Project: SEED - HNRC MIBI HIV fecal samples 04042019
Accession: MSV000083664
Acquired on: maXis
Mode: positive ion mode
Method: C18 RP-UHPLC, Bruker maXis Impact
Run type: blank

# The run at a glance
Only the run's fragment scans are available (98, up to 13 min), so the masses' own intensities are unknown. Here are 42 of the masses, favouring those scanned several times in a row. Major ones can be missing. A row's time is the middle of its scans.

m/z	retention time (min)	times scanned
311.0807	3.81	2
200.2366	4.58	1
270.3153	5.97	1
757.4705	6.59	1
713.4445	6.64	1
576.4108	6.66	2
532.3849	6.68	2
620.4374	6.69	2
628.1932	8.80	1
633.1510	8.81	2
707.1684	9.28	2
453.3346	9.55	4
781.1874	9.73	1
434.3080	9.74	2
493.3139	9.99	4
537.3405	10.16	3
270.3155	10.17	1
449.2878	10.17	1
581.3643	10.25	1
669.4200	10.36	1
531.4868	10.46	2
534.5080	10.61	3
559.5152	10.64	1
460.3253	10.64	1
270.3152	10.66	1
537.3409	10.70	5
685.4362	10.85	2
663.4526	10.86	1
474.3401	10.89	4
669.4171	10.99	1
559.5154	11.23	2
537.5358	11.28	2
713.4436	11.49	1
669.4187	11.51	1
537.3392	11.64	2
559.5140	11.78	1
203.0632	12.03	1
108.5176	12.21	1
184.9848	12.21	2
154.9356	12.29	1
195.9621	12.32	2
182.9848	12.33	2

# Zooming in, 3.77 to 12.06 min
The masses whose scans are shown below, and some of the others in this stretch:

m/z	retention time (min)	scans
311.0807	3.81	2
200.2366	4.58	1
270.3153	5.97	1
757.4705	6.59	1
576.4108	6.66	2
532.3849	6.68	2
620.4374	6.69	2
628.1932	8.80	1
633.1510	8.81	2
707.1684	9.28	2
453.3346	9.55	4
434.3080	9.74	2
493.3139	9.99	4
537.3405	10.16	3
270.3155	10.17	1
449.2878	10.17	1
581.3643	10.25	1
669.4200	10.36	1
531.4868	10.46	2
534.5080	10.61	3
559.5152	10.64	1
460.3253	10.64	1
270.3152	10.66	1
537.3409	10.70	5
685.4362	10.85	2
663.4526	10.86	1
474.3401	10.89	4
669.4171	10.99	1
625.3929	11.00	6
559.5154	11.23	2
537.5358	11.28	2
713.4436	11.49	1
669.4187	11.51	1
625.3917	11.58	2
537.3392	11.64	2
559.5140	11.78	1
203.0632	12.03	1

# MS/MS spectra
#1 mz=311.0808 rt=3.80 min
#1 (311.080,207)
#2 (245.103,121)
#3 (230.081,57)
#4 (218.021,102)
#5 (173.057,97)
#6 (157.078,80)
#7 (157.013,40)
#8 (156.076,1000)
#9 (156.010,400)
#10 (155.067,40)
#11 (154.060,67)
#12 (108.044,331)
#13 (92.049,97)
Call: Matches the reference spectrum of Sulfadimethoxine. Formula C12H14N4O4S, ion [M+H]+, structure COc1cc(NS(=O)(=O)c2ccc(N)cc2)nc(OC)n1. Ambiguous: Sulfadoxine (COc1ncnc(NS(=O)(=O)c2ccc(N)cc2)c1OC) fits too. (Benzene and substituted derivatives).
Peak formulas, by exact mass: m/z 92.049 C6H6N+; m/z 108.044 C6H6NO+; m/z 154.060 C6H8N3O2+; m/z 156.076 C6H10N3O2+; m/z 173.057 C6H9N2O4+; m/z 245.103 C12H13N4O2+ (H2O2S lost); m/z 311.080 C12H15N4O4S+ precursor

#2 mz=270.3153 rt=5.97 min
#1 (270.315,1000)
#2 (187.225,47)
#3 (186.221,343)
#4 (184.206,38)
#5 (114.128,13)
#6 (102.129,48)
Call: Ion formula C18H40N+; adduct and structure open. Confidence 1.00. Likely class: Organonitrogen compounds.
Peak formulas, by exact mass: m/z 102.129 C6H16N+; m/z 184.206 C12H26N+ (C6H14 lost); m/z 186.221 C12H28N+ (C6H12 lost); m/z 270.315 C18H40N+ precursor

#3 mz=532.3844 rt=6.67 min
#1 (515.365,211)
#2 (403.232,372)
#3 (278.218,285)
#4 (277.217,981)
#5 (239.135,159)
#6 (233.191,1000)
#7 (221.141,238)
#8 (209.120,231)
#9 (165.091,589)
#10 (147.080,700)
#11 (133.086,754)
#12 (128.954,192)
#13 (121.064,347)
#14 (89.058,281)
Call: Ion formula C28H54NO8+; adduct and structure open. Confidence 1.00. Likely class: Benzene and substituted derivatives.
Peak formulas, by exact mass: m/z 121.064 C8H9O+; m/z 147.080 C10H11O+; m/z 165.091 C10H13O2+; m/z 233.191 C16H25O+; m/z 277.217 C18H29O2+; m/z 403.232 C20H35O8+

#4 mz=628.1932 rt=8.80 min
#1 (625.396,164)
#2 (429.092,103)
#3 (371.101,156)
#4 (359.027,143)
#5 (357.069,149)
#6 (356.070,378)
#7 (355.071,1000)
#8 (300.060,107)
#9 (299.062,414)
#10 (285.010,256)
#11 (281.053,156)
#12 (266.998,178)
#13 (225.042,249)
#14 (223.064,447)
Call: Formula only (level 4): ion C27H34NO16+; adduct uncertain.
Peak formulas, by exact mass: m/z 266.998 C7H7O11+; m/z 285.010 C7H9O12+; m/z 299.062 C9H15O11+

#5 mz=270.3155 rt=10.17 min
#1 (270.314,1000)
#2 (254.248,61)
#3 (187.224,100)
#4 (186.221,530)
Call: Ion formula C18H40N+; adduct and structure open. Confidence 0.99. Likely class: Organonitrogen compounds.
Peak formulas, by exact mass: m/z 186.221 C12H28N+ (C6H12 lost); m/z 270.314 C18H40N+ precursor

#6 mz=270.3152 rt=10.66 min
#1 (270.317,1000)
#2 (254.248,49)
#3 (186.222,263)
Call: Ion formula C18H40N+; adduct and structure open. Confidence 1.00. Likely class: Organonitrogen compounds.
Peak formulas, by exact mass: m/z 186.222 C12H28N+ (C6H12 lost); m/z 270.317 C18H40N+ precursor

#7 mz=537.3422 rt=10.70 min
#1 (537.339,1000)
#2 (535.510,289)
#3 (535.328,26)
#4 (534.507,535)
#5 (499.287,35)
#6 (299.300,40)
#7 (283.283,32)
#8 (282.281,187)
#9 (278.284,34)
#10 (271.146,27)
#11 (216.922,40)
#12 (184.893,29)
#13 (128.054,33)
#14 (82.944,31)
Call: Best ion formula, uncertain: C28H50NaO8+. Another ion of the same compound would help confirm this.

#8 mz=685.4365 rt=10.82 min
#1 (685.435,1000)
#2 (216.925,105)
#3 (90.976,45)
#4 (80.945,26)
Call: Ion formula C42H63NaO4P+; adduct and structure open. Another ion of the same compound would help confirm this.

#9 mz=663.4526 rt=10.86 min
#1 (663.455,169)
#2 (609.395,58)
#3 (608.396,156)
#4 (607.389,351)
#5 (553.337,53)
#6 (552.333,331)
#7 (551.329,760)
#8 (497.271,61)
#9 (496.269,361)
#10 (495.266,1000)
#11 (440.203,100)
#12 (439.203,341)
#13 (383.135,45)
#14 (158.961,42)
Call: Tris(2,4-di-tert-butylphenyl)phosphate, C42H63O4P, [M+H]+, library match (level 2). SMILES C(C)(C)(C)c1cc(C(C)(C)C)ccc1OP(=O)(Oc1ccc(C(C)(C)C)cc1C(C)(C)C)Oc1ccc(C(C)(C)C)cc1C(C)(C)C Regioisomers cannot be ruled out by MS2. Belongs to Organic phosphoric acids and derivatives.
Peak formulas, by exact mass: m/z 439.203 C26H32O4P+; m/z 495.266 C30H40O4P+; m/z 551.329 C34H48O4P+; m/z 607.389 C38H56O4P+ (C4H8 lost); m/z 663.455 C42H64O4P+ precursor

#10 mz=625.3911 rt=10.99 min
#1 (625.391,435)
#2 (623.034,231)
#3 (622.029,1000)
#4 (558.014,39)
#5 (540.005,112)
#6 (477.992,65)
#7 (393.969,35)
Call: Ion formula C32H58NaO10+; adduct and structure open. Another ion of the same compound would help confirm this. Much of the strong signal is not assigned to this ion.

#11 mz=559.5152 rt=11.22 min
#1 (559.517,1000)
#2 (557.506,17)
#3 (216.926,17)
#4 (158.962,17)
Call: Ion formula C34H68N2NaO2+; adduct and structure open. Another ion of the same compound would help confirm this.

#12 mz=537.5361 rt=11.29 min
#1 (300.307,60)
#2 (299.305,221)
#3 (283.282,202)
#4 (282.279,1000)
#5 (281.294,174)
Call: [M+H]+ of C34H68N2O2; a weak lead is N-[2-(hexadecanoylamino)ethyl]hexadecanamide, CCCCCCCCCCCCCCCC(=O)NCCNC(=O)CCCCCCCCCCCCCCC or something close to it. Confidence 0.68. Likely class: Fatty Acyls.
Peak formulas, by exact mass: m/z 281.294 C18H37N2+; m/z 282.279 C18H36NO+; m/z 299.305 C18H39N2O+

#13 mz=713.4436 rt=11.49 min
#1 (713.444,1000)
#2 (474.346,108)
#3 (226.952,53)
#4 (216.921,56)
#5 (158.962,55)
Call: Ion formula C36H66NaO12+; adduct and structure open. Another ion of the same compound would help confirm this.

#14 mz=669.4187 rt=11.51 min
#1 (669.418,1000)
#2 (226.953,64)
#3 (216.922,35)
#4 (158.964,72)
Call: Ion formula C34H62NaO11+; adduct and structure open. Another ion of the same compound would help confirm this.

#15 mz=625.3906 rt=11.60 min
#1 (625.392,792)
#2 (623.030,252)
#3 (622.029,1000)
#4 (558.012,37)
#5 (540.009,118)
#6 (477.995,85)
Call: Ion formula C32H58NaO10+; adduct and structure open. Another ion of the same compound would help confirm this. Much of the strong signal is not assigned to this ion.

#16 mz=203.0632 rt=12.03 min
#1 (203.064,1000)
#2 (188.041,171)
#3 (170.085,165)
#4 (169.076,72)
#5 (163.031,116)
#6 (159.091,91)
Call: Ion C11H11N2S+, likely [M+H]+ of C11H10N2S; structure open. Confidence 0.80. Likely class: Benzimidazoles.
Peak formulas, by exact mass: m/z 159.091 C10H11N2+ (CS lost); m/z 163.031 C8H7N2S+ (C3H4 lost); m/z 169.076 C11H9N2+ (H2S lost); m/z 203.064 C11H11N2S+ precursor
Candidates, with the chance of each: 1,6-dimethyl-[1,3]thiazolo[3,2-a]benzimidazole, Cc1ccc2c(c1)nc1scc(C)n12 as [M+H]+, p=27%; 1,4-dimethyl-[1,3]thiazolo[3,2-a]benzimidazol-4-ium, Cc1csc2n1c1ccccc1[n+]2C as [M]+, p=15%; Cc1ccc2nc3scc(C)n3c2c1 as [M+H]+ (in silico), p=10%; something else, p=48%

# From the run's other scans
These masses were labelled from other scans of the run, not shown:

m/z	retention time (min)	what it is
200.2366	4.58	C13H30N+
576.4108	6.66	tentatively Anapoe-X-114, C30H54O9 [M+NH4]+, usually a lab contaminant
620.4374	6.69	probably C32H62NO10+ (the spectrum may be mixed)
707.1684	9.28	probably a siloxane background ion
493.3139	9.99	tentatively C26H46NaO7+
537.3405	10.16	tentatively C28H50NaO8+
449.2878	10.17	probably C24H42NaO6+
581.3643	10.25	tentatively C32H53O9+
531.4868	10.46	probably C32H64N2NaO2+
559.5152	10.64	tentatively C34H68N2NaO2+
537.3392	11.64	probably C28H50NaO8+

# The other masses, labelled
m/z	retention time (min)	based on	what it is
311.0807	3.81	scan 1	putatively Sulfadimethoxine or an isomer, C12H14N4O4S [M+H]+, often an added standard
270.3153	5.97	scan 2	C18H40N+
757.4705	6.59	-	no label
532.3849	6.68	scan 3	C28H54NO8+
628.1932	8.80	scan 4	C27H34NO16+
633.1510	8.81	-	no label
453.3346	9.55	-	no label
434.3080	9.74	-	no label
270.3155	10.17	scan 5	C18H40N+
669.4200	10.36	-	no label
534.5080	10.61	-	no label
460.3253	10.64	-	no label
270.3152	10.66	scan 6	C18H40N+
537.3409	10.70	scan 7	tentatively C28H50NaO8+
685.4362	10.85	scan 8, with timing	probably [M+Na]+ of the molecule that gives 663.4526 (putatively Tris(2,4-di-tert-butylphenyl)phosphate), usually a lab contaminant
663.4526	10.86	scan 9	putatively Tris(2,4-di-tert-butylphenyl)phosphate, C42H63O4P [M+H]+, usually a lab contaminant
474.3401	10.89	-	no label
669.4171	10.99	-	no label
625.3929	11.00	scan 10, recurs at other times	probably C32H58NaO10+ (the spectrum may be mixed) (perhaps background, or a peak's tail)
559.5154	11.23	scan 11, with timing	probably [M+Na]+ of the molecule that gives 537.5358 (tentatively N-[2-(hexadecanoylamino)ethyl]hexadecanamide or an isomer), usually a lab contaminant
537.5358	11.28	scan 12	tentatively N-[2-(hexadecanoylamino)ethyl]hexadecanamide or an isomer, C34H68N2O2 [M+H]+, usually a lab contaminant
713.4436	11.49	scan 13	probably C36H66NaO12+
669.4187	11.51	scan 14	probably C34H62NaO11+
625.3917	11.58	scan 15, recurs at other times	probably C32H58NaO10+ (the spectrum may be mixed) (perhaps background, or a peak's tail)
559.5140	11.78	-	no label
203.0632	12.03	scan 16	probably C11H10N2S [M+H]+

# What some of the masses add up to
- At 10.86 min, 2 masses probably come from one molecule, putatively Tris(2,4-di-tert-butylphenyl)phosphate (C42H63O4P), usually a lab contaminant: 663.4526 [M+H]+ and 685.4362 [M+Na]+.
- At 11.28 min, 2 masses probably come from one molecule, tentatively N-[2-(hexadecanoylamino)ethyl]hexadecanamide or an isomer (C34H68N2O2), usually a lab contaminant: 537.5358 [M+H]+ and 559.5154 [M+Na]+.